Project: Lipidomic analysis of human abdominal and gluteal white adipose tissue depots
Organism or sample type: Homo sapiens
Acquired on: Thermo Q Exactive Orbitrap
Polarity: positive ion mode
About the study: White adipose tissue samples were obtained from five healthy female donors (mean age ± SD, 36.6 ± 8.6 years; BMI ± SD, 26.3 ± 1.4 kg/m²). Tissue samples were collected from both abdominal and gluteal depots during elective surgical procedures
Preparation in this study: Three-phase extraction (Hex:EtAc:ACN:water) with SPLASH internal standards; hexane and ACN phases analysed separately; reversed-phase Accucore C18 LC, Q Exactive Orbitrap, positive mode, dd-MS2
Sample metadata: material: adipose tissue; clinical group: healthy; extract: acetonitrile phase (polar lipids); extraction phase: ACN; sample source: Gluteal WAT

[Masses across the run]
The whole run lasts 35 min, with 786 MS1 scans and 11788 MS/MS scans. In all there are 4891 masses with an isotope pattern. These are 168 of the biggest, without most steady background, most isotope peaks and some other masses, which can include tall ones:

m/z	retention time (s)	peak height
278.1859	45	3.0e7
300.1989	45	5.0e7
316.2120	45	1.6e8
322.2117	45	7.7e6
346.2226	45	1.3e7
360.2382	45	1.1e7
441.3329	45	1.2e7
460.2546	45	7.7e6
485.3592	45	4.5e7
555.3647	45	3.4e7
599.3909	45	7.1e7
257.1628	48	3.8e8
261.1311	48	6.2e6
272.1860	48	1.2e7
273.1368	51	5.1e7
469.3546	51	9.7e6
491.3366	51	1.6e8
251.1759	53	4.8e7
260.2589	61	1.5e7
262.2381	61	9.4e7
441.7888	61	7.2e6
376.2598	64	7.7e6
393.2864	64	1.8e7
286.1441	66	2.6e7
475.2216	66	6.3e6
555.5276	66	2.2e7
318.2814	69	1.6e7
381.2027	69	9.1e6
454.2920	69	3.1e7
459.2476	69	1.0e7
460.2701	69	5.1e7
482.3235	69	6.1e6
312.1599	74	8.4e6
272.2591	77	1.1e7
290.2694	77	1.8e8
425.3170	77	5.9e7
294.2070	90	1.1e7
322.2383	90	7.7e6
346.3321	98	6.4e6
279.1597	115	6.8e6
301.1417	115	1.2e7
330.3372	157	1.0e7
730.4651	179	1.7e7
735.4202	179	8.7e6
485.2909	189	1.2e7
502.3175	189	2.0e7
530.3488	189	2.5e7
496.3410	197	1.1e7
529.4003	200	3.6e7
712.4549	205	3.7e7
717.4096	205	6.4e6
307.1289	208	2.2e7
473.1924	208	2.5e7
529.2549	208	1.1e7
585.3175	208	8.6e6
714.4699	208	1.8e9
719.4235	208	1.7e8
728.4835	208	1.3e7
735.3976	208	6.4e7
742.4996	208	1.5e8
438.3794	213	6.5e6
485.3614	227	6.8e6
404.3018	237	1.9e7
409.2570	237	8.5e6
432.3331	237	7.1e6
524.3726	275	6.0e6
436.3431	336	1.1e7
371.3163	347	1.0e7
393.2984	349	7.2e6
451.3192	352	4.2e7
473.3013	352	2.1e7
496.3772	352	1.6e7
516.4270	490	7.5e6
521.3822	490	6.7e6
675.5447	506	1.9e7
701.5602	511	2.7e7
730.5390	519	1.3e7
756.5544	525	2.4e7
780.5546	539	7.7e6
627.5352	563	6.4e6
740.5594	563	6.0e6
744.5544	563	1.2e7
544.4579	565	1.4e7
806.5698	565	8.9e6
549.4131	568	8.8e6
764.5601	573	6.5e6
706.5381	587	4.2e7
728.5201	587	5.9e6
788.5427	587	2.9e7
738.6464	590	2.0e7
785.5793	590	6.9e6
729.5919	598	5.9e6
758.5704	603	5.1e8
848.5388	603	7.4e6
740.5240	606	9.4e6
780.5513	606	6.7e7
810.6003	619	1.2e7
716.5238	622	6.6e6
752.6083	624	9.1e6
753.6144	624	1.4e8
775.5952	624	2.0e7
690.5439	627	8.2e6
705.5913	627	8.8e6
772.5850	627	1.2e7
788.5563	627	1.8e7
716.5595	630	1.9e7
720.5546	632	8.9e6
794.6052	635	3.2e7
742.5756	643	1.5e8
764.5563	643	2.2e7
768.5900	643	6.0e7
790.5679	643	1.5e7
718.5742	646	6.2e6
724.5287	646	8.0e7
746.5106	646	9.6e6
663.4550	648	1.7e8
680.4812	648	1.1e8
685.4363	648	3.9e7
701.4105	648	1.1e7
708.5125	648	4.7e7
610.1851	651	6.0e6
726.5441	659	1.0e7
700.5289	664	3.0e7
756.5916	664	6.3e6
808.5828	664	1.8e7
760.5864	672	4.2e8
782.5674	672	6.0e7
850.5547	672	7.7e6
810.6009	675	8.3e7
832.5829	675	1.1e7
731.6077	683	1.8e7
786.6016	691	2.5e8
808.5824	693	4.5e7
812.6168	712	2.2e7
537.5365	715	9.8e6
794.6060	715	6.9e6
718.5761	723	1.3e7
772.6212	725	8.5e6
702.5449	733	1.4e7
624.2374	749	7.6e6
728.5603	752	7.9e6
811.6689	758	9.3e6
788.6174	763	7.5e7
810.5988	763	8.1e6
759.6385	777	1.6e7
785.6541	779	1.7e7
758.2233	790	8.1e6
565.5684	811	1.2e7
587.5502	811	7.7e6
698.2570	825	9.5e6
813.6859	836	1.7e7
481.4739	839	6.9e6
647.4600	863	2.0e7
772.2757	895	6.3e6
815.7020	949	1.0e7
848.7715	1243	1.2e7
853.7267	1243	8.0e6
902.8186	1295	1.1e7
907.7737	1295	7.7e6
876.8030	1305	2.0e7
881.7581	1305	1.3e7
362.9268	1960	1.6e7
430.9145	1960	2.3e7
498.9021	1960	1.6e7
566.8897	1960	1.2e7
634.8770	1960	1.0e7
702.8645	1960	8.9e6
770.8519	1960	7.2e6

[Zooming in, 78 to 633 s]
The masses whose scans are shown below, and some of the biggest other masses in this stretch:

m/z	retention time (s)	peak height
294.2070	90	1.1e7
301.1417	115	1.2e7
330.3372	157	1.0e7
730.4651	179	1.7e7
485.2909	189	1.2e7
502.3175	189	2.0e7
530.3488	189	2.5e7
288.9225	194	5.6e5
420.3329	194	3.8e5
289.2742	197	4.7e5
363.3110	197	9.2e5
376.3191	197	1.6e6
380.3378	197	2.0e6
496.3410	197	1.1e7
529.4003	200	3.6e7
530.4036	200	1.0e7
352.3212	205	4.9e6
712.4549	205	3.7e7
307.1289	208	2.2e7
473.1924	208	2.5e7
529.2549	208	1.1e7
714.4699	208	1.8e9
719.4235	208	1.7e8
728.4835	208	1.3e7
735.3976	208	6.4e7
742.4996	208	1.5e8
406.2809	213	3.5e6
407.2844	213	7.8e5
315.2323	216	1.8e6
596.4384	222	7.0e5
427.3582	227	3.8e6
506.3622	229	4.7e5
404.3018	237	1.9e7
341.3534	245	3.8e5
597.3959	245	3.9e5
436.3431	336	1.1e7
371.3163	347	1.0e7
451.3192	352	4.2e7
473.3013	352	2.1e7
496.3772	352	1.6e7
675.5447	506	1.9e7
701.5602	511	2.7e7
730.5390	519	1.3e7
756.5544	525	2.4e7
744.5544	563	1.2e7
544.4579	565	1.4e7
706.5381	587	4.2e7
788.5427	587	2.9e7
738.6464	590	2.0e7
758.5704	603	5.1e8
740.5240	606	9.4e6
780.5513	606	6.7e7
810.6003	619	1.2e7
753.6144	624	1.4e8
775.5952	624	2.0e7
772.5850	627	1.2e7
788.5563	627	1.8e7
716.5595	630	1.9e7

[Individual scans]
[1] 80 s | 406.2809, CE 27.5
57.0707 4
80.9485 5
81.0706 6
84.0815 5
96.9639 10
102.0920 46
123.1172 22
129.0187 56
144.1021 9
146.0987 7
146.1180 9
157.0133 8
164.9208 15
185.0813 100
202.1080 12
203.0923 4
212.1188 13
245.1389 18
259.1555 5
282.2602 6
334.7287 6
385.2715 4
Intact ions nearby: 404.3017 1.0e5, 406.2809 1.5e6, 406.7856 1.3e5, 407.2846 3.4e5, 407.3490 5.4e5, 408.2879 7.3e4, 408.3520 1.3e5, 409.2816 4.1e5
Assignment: Composition C20H40NO7+; not identified further. Class: Carboxylic acids and derivatives.
Fragment ions:
- m/z 259.1555 C13H23O5+
- m/z 245.1389 C12H21O5+
- m/z 203.0923 C9H15O5+
- m/z 202.1080 C9H16NO4+
- m/z 185.0813 C9H13O4+
- m/z 157.0133 C6H5O5+
- m/z 129.0187 C5H5O4+
- m/z 123.1172 C9H15+
- m/z 81.0706 C6H9+

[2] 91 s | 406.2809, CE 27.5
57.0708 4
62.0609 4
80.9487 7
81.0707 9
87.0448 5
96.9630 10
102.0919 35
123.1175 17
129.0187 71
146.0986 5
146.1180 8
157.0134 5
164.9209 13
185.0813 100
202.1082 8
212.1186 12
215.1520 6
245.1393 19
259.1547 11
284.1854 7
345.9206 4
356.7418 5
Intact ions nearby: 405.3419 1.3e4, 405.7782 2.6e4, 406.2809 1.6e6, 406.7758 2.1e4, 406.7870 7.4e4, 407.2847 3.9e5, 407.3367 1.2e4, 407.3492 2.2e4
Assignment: Composition C20H40NO7+; not identified further. Class: Carboxylic acids and derivatives.
Fragment ions:
- m/z 259.1547 C13H23O5+
- m/z 245.1393 C12H21O5+
- m/z 202.1082 C9H16NO4+
- m/z 185.0813 C9H13O4+
- m/z 157.0134 C6H5O5+
- m/z 129.0187 C5H5O4+
- m/z 123.1175 C9H15+
- m/z 87.0448 C4H7O2+
- m/z 81.0707 C6H9+

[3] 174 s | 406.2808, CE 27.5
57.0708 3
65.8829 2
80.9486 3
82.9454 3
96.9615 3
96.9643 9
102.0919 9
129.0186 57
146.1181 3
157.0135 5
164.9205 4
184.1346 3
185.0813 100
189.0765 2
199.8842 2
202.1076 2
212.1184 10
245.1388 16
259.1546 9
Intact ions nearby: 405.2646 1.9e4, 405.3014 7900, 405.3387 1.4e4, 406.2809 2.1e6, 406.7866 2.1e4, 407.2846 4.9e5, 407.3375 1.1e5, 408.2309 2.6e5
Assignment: Tentatively CCCCCCOC(=O)C(O)(CC(=O)OCCCC)CC(=O)OCCCC or a related isomer (C20H36O7, [M+NH4]+). Class: Carboxylic acids and derivatives.
Fragment ions:
- m/z 259.1546 C13H23O5+
- m/z 245.1388 C12H21O5+
- m/z 185.0813 C9H13O4+
- m/z 157.0135 C6H5O5+
- m/z 129.0186 C5H5O4+
Chance of each structure for C20H36O7 [M+NH4]+:
- CCCCCCOC(=O)C(O)(CC(=O)OCCCC)CC(=O)OCCCC, p=0.41
- CCCCCCOC(=O)CC(O)(CC(=O)OCCCC)C(=O)OCCCC (in silico), p=0.07
- none of these, p=0.52

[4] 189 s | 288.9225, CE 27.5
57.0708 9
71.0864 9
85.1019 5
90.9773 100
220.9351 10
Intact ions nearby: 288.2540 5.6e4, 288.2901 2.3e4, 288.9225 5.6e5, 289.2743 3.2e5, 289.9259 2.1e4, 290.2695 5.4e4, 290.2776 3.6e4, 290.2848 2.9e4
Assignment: Reads as inorganic or metal-containing ion.

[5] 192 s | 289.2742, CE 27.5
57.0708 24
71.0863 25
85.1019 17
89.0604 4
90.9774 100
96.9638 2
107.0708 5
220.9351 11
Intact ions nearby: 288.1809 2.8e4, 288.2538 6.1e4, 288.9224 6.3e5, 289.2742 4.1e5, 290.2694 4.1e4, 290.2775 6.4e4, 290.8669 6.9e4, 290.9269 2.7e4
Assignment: Ion C17H37O3+, likely [M+H]+ of C17H36O3; structure open. Some main peaks are unassigned, so the spectrum may be mixed. The spectrum may be mixed.

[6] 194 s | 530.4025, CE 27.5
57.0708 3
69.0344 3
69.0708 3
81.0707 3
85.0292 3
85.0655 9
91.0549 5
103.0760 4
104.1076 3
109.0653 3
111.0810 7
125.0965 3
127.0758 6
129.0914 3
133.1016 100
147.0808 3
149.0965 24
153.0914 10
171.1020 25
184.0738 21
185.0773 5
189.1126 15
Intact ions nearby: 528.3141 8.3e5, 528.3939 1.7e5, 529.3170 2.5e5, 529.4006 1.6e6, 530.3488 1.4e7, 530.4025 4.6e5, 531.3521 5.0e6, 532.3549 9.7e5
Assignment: By mass alone: 171.1020 C9H15O3+, 149.0965 C10H13O+, 133.1016 C10H13+, 127.0758 C7H11O2+, 111.0810 C7H11O+, 85.0655 C5H9O+. The spectrum may be mixed.

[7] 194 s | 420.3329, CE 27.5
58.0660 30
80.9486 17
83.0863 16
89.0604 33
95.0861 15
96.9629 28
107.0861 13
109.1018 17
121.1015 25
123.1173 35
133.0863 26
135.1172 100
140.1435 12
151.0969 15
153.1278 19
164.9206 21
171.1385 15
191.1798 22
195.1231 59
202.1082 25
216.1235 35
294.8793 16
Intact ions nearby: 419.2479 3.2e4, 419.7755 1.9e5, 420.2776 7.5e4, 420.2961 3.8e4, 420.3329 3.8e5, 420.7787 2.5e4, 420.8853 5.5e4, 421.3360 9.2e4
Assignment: Composition C22H46NO6+; not identified further. This scan alone may not settle the call.
Fragment ions:
- m/z 216.1235 C10H18NO4+
- m/z 202.1082 C9H16NO4+
- m/z 195.1231 C8H19O5+
- m/z 191.1798 C14H23+
- m/z 171.1385 C10H19O2+
- m/z 153.1278 C10H17O+
- m/z 151.0969 C6H15O4+
- m/z 135.1172 C10H15+
- m/z 123.1173 C9H15+
- m/z 121.1015 C9H13+
- m/z 109.1018 C8H13+
- m/z 107.0861 C8H11+
- m/z 95.0861 C7H11+
- m/z 83.0863 C6H11+

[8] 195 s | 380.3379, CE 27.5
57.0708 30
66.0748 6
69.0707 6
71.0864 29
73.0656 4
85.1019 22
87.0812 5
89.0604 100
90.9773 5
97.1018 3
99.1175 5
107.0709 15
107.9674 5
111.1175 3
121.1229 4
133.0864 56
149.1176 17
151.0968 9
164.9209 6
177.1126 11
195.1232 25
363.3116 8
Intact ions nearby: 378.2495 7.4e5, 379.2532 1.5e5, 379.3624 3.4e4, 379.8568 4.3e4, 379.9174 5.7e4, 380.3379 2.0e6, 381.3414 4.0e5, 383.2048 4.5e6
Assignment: Likely 3,6,9,12-Tetraoxatetracosan-1-ol, CCCCCCCCCCCCOCCOCCOCCOCCO or a close isomer (C20H42O5, [M+NH4]+). Class: Organooxygen compounds.
Fragment ions:
- m/z 363.3116 C20H43O5+ (NH3 lost)
- m/z 195.1232 C8H19O5+
- m/z 151.0968 C6H15O4+
- m/z 149.1176 C7H17O3+
- m/z 107.0709 C4H11O3+
- m/z 99.1175 C7H15+
- m/z 87.0812 C5H11O+
- m/z 85.1019 C6H13+
- m/z 71.0864 C5H11+
- m/z 69.0707 C5H9+
- m/z 57.0708 C4H9+

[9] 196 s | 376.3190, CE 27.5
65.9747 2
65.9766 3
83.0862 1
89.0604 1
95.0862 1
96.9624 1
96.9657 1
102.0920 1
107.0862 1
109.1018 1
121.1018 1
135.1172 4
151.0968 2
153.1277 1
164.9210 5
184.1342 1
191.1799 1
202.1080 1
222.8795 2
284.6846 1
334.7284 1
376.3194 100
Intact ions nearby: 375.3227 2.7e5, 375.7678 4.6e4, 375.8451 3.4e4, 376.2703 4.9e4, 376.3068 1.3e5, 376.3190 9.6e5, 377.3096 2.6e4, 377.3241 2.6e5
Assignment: By mass alone: 153.1277 C10H17O+, 135.1172 C10H15+, 121.1018 C9H13+, 109.1018 C8H13+, 107.0862 C8H11+, 102.0920 C5H12NO+, 95.0862 C7H11+, 89.0604 C4H9O2+, 83.0862 C6H11+.

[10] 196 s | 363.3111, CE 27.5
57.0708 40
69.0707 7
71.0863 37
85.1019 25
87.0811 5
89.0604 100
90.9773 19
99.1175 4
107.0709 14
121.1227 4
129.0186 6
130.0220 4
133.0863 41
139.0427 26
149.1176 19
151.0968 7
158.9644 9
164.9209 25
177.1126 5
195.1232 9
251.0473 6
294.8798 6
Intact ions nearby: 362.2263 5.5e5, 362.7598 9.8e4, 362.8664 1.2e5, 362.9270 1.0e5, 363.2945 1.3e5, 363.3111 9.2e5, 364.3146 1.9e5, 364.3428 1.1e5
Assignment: Comes out with scan 8, and the two masses fit one molecule, C20H42O5, as [M+NH4]+ there and [M+H]+ here. Tentatively 3,6,9,12-Tetraoxatetracosan-1-ol, CCCCCCCCCCCCOCCOCCOCCOCCO or a related isomer (C20H42O5, [M+H]+). Class: Organooxygen compounds.
Fragment ions:
- m/z 195.1232 C8H19O5+
- m/z 151.0968 C6H15O4+
- m/z 149.1176 C7H17O3+
- m/z 107.0709 C4H11O3+
- m/z 87.0811 C5H11O+
- m/z 85.1019 C6H13+
- m/z 71.0863 C5H11+
- m/z 69.0707 C5H9+
- m/z 57.0708 C4H9+

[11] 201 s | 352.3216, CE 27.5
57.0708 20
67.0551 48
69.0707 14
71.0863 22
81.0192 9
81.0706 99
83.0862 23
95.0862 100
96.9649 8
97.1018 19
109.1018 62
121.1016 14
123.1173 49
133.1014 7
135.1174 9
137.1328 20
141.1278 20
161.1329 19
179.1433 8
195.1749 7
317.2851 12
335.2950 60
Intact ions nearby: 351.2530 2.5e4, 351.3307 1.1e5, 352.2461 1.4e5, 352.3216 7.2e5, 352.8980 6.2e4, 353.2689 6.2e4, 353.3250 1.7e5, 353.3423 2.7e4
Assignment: Composition C22H42NO2+; not identified further.
Fragment ions:
- m/z 335.2950 C22H39O2+ (NH3 lost)
- m/z 317.2851 C22H37O+ (H2O + NH3 lost)
- m/z 195.1749 C13H23O+
- m/z 179.1433 C12H19O+
- m/z 161.1329 C12H17+
- m/z 141.1278 C9H17O+
- m/z 137.1328 C10H17+
- m/z 135.1174 C10H15+
- m/z 133.1014 C10H13+
- m/z 123.1173 C9H15+
- m/z 121.1016 C9H13+
- m/z 109.1018 C8H13+
- m/z 97.1018 C7H13+
- m/z 95.0862 C7H11+
- m/z 83.0862 C6H11+
- m/z 81.0706 C6H9+
- m/z 71.0863 C5H11+
- m/z 69.0707 C5H9+
- m/z 67.0551 C5H7+
- m/z 57.0708 C4H9+

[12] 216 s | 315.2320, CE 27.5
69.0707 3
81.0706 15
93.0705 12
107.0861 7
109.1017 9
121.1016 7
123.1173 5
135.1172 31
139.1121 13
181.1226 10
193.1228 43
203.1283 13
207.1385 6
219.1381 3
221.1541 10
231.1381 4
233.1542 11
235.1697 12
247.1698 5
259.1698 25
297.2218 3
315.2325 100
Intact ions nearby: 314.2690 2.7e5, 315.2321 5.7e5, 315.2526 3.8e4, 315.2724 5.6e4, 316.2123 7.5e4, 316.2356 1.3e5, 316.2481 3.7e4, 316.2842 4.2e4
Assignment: Ion C21H31O2+, likely [M+H]+ of C21H30O2; structure open.
Fragment ions:
- m/z 315.2325 precursor
- m/z 297.2218 C21H29O+ (H2O lost)
- m/z 259.1698 C17H23O2+ (C4H8 lost)
- m/z 247.1698 C16H23O2+ (C5H8 lost)
- m/z 235.1697 C15H23O2+ (C6H8 lost)
- m/z 233.1542 C15H21O2+ (C6H10 lost)
- m/z 231.1381 C15H19O2+ (C6H12 lost)
- m/z 221.1541 C14H21O2+ (C7H10 lost)
- m/z 219.1381 C14H19O2+ (C7H12 lost)
- m/z 207.1385 C13H19O2+
- m/z 193.1228 C12H17O2+
- m/z 181.1226 C11H17O2+
- m/z 139.1121 C9H15O+
- m/z 135.1172 C10H15+
- m/z 123.1173 C9H15+
- m/z 121.1016 C9H13+
- m/z 109.1017 C8H13+
- m/z 107.0861 C8H11+
- m/z 93.0705 C7H9+
- m/z 81.0706 C6H9+
- m/z 69.0707 C5H9+
Chance of each structure for C21H30O2 [M+H]+:
- delta9-Tetrahydrocannabinol, CCCCCc1cc(O)c2c(c1)OC(C)(C)C1CCC(C)=CC21, p=0.20
- Cannabidiol, C=C(C)C1CCC(C)=CC1c1c(O)cc(CCCCC)cc1O, p=0.19
- Isotetrahydrocannabinol, C=C(C)C1CCC2(C)CC1c1c(O)cc(CCCCC)cc1O2, p=0.04
- C=C(C)C1CCC=C(C)C1c1c(O)cc(CCCCC)cc1O, p=0.04
- CC=CC1CCC(C)=CC1c1c(O)cc(CCCCC)cc1O, p=0.04
- none of these, p=0.49

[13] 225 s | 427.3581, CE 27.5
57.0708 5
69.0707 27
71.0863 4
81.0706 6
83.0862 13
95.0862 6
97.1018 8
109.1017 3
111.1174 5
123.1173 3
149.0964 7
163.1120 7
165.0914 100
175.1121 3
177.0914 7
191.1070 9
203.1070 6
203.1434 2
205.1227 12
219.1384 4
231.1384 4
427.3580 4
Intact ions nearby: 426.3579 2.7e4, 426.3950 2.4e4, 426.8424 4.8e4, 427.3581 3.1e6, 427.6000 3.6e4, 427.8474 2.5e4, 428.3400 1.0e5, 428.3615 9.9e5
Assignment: Composition C29H47O2+; not identified further. Class: Prenol lipids.
Fragment ions:
- m/z 427.3580 precursor
- m/z 219.1384 C14H19O2+
- m/z 205.1227 C13H17O2+
- m/z 203.1070 C13H15O2+
- m/z 191.1070 C12H15O2+
- m/z 177.0914 C11H13O2+
- m/z 165.0914 C10H13O2+
- m/z 163.1120 C11H15O+
- m/z 149.0964 C10H13O+
- m/z 111.1174 C8H15+
- m/z 97.1018 C7H13+
- m/z 95.0862 C7H11+
- m/z 83.0862 C6H11+
- m/z 81.0706 C6H9+
- m/z 69.0707 C5H9+
- m/z 57.0708 C4H9+

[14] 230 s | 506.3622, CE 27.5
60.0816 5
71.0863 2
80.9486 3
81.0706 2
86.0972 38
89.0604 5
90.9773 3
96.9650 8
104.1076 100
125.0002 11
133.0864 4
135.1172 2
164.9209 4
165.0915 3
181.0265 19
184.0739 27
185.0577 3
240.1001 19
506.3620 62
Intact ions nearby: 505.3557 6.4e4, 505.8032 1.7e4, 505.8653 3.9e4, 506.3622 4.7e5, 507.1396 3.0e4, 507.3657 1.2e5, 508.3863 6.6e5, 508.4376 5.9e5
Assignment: Probably LPC O-18:2, C26H52NO6P, as [M+H]+.
Fragment ions:
- m/z 506.3620 precursor
- m/z 240.1001 C8H19NO5P+
- m/z 184.0739 C5H15NO4P+
- m/z 181.0265 C5H10O5P+
- m/z 125.0002 C2H6O4P+
- m/z 104.1076 C5H14NO+
- m/z 86.0972 C5H12N+
- m/z 60.0816 C3H10N+

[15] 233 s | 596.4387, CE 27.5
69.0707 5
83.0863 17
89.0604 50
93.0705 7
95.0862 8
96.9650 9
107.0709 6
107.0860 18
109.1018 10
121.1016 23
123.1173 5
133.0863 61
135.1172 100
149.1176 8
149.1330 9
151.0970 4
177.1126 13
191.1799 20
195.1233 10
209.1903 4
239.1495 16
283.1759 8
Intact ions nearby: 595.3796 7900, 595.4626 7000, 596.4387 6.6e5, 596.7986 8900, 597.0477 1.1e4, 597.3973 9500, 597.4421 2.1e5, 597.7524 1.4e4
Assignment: Best ion formula, uncertain: C30H62NO10+.
Fragment ions:
- m/z 283.1759 C12H27O7+
- m/z 239.1495 C10H23O6+
- m/z 209.1903 C14H25O+
- m/z 195.1233 C8H19O5+
- m/z 191.1799 C14H23+
- m/z 177.1126 C8H17O4+
- m/z 151.0970 C6H15O4+
- m/z 149.1330 C11H17+
- m/z 149.1176 C7H17O3+
- m/z 135.1172 C10H15+
- m/z 133.0863 C6H13O3+
- m/z 123.1173 C9H15+
- m/z 121.1016 C9H13+
- m/z 109.1018 C8H13+
- m/z 107.0860 C8H11+
- m/z 107.0709 C4H11O3+
- m/z 95.0862 C7H11+
- m/z 93.0705 C7H9+
- m/z 89.0604 C4H9O2+
- m/z 83.0863 C6H11+
- m/z 69.0707 C5H9+

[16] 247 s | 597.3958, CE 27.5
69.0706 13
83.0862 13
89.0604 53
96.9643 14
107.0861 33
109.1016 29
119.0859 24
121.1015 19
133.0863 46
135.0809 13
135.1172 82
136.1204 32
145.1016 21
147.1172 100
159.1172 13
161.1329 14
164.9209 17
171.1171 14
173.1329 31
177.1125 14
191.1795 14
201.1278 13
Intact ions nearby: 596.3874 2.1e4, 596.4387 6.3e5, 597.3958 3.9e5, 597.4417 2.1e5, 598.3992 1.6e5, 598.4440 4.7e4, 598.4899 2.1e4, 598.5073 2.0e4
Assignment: Composition C40H53O4+; not identified further. Class: Prenol lipids.
Fragment ions:
- m/z 201.1278 C14H17O+
- m/z 191.1795 C14H23+
- m/z 173.1329 C13H17+
- m/z 171.1171 C13H15+
- m/z 161.1329 C12H17+
- m/z 159.1172 C12H15+
- m/z 147.1172 C11H15+
- m/z 145.1016 C11H13+
- m/z 135.1172 C10H15+
- m/z 135.0809 C9H11O+
- m/z 121.1015 C9H13+
- m/z 119.0859 C9H11+
- m/z 109.1016 C8H13+
- m/z 107.0861 C8H11+
- m/z 83.0862 C6H11+
- m/z 69.0706 C5H9+

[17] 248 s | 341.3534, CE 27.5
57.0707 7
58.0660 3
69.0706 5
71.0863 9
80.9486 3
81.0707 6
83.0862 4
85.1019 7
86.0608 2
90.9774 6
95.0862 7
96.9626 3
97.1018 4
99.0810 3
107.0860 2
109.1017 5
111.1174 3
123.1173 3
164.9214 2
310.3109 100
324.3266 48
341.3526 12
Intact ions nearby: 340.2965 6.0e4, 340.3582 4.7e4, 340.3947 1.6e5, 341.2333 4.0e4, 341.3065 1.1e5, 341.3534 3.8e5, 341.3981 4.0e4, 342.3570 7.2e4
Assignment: Ion C21H45N2O+, likely [M+H]+ of C21H44N2O; structure open. Class: Fatty Acyls.
Fragment ions:
- m/z 341.3526 precursor
- m/z 324.3266 C21H42NO+ (NH3 lost)
- m/z 310.3109 C20H40NO+ (CH5N lost)
- m/z 109.1017 C8H13+
- m/z 97.1018 C7H13+
- m/z 95.0862 C7H11+
- m/z 85.1019 C6H13+
- m/z 83.0862 C6H11+
- m/z 81.0707 C6H9+
- m/z 71.0863 C5H11+
- m/z 69.0706 C5H9+
- m/z 57.0707 C4H9+

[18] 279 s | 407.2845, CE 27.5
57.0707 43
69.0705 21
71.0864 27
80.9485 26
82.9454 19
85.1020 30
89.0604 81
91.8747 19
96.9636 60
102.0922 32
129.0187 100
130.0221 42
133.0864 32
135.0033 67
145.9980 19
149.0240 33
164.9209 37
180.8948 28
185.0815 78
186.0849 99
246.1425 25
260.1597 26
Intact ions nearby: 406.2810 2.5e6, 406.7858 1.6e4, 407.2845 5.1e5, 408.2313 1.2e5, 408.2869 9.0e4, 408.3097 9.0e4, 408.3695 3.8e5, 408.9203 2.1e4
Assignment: Composition C20H40NO7+; not identified further. The selected precursor is its M+1 isotope peak.

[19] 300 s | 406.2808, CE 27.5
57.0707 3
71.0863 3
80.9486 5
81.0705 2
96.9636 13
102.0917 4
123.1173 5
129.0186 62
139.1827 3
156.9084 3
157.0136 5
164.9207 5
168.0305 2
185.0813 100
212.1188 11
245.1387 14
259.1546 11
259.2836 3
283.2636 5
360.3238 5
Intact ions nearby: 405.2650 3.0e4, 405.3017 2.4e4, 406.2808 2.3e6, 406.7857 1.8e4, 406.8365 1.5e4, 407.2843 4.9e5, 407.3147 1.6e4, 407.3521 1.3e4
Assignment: Tentatively CCCCCCOC(=O)C(O)(CC(=O)OCCCC)CC(=O)OCCCC or a related isomer (C20H36O7, [M+NH4]+). Class: Carboxylic acids and derivatives.
Fragment ions:
- m/z 283.2636 C18H35O2+
- m/z 259.1546 C13H23O5+
- m/z 245.1387 C12H21O5+
- m/z 185.0813 C9H13O4+
- m/z 157.0136 C6H5O5+
- m/z 129.0186 C5H5O4+
- m/z 123.1173 C9H15+
Chance of each structure for C20H36O7 [M+NH4]+:
- CCCCCCOC(=O)C(O)(CC(=O)OCCCC)CC(=O)OCCCC, p=0.41
- CCCCCCOC(=O)CC(O)(CC(=O)OCCCC)C(=O)OCCCC (in silico), p=0.07
- none of these, p=0.52

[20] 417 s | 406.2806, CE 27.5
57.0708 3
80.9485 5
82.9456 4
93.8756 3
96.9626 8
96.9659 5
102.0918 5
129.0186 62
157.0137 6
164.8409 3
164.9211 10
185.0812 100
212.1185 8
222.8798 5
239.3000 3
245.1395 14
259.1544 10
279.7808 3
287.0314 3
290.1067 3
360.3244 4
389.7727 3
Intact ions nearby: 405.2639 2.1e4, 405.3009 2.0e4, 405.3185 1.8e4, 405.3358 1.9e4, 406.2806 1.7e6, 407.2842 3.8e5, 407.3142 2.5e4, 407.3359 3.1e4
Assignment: Tentatively CCCCCCOC(=O)C(O)(CC(=O)OCCCC)CC(=O)OCCCC or a related isomer (C20H36O7, [M+NH4]+). Class: Carboxylic acids and derivatives.
Fragment ions:
- m/z 259.1544 C13H23O5+
- m/z 245.1395 C12H21O5+
- m/z 185.0812 C9H13O4+
- m/z 157.0137 C6H5O5+
- m/z 129.0186 C5H5O4+
Chance of each structure for C20H36O7 [M+NH4]+:
- CCCCCCOC(=O)C(O)(CC(=O)OCCCC)CC(=O)OCCCC, p=0.41
- CCCCCCOC(=O)CC(O)(CC(=O)OCCCC)C(=O)OCCCC (in silico), p=0.07
- none of these, p=0.52

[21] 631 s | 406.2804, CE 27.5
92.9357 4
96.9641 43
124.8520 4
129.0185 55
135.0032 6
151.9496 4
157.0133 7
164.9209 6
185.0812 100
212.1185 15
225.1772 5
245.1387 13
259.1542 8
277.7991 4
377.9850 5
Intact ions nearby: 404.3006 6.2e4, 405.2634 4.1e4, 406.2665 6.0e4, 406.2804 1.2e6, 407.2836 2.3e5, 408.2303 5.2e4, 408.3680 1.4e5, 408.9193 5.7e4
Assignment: Tentatively CCCCCCOC(=O)C(O)(CC(=O)OCCCC)CC(=O)OCCCC or a related isomer (C20H36O7, [M+NH4]+). Class: Carboxylic acids and derivatives.
Fragment ions:
- m/z 259.1542 C13H23O5+
- m/z 245.1387 C12H21O5+
- m/z 185.0812 C9H13O4+
- m/z 157.0133 C6H5O5+
- m/z 129.0185 C5H5O4+
Chance of each structure for C20H36O7 [M+NH4]+:
- CCCCCCOC(=O)C(O)(CC(=O)OCCCC)CC(=O)OCCCC, p=0.41
- CCCCCCOC(=O)CC(O)(CC(=O)OCCCC)C(=O)OCCCC (in silico), p=0.07
- none of these, p=0.52

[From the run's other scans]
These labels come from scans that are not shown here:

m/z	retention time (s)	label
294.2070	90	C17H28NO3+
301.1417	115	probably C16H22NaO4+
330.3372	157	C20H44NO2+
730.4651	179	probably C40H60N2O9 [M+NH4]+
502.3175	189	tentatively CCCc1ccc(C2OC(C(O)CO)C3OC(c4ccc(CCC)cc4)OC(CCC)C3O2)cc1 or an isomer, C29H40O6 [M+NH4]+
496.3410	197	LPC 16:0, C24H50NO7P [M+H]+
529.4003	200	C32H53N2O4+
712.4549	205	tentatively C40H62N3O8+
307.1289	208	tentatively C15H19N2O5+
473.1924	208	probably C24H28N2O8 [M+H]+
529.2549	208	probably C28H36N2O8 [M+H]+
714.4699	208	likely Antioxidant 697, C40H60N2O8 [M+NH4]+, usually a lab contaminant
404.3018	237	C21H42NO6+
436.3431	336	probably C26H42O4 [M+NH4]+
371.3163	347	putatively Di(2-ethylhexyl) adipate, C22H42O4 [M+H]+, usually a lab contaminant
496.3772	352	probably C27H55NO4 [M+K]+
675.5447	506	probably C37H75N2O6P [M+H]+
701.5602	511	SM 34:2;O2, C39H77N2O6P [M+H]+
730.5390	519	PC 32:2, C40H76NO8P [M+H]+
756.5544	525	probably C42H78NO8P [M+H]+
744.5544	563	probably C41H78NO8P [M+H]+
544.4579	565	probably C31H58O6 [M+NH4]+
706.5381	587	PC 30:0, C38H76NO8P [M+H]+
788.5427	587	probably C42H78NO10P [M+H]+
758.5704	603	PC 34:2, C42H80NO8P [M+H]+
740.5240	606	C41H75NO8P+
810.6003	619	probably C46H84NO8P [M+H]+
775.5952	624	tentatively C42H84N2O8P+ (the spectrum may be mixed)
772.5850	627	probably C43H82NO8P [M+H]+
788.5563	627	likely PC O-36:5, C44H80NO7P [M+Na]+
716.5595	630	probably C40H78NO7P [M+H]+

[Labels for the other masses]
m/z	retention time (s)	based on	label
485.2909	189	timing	probably [M+H]+ of the molecule that gives 502.3175 (C29H40O6)
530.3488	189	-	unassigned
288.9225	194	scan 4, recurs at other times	probably an inorganic or metal-containing ion (perhaps background, or a peak's tail)
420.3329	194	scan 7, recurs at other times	probably C22H46NO6+ (perhaps background, or a peak's tail)
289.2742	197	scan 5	probably C17H36O3 [M+H]+ (the spectrum may be mixed)
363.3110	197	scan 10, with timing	probably [M+H]+ of the molecule that gives 380.3378 (likely 3,6,9,12-Tetraoxatetracosan-1-ol or an isomer), usually a lab contaminant
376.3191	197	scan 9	unassigned
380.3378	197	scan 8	likely 3,6,9,12-Tetraoxatetracosan-1-ol or an isomer, C20H42O5 [M+NH4]+, usually a lab contaminant
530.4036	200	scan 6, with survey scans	probably an isotope peak of 529.4003
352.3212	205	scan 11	C22H42NO2+
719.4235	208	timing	probably [M+Na]+ of the molecule that gives 714.4699 (likely Antioxidant 697), usually a lab contaminant
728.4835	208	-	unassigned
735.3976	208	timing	probably [M+K]+ of the molecule that gives 714.4699 (likely Antioxidant 697), usually a lab contaminant
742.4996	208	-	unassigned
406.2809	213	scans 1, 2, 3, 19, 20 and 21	tentatively CCCCCCOC(=O)C(O)(CC(=O)OCCCC)CC(=O)OCCCC or an isomer, C20H36O7 [M+NH4]+, usually a lab contaminant
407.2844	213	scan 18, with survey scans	probably an isotope peak of 406.2809
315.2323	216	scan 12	probably C21H30O2 [M+H]+
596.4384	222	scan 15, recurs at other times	tentatively C30H62NO10+ (perhaps background, or a peak's tail)
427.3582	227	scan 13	C29H47O2+
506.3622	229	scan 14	likely LPC O-18:2, C26H52NO6P [M+H]+
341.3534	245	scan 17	probably C21H44N2O [M+H]+
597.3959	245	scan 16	C40H53O4+
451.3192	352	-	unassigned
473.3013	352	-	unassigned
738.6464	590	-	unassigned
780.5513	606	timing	probably [M+Na]+ of the molecule that gives 758.5704 (PC 34:2)
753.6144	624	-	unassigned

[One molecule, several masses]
- At 189 s, 2 masses probably come from one molecule, tentatively CCCc1ccc(C2OC(C(O)CO)C3OC(c4ccc(CCC)cc4)OC(CCC)C3O2)cc1 or an isomer (C29H40O6): 502.3175 [M+NH4]+ and 485.2909 [M+H]+.
- At 197 s, 2 masses probably come from one molecule, likely 3,6,9,12-Tetraoxatetracosan-1-ol or an isomer (C20H42O5), usually a lab contaminant: 380.3378 [M+NH4]+ and 363.3110 [M+H]+.
- At 208 s, 3 masses probably come from one molecule, likely Antioxidant 697 (C40H60N2O8), usually a lab contaminant: 714.4699 [M+NH4]+, 719.4235 [M+Na]+ and 735.3976 [M+K]+.
- At 603 s, 2 masses probably come from one molecule, PC 34:2 (C42H80NO8P): 758.5704 [M+H]+ and 780.5513 [M+Na]+.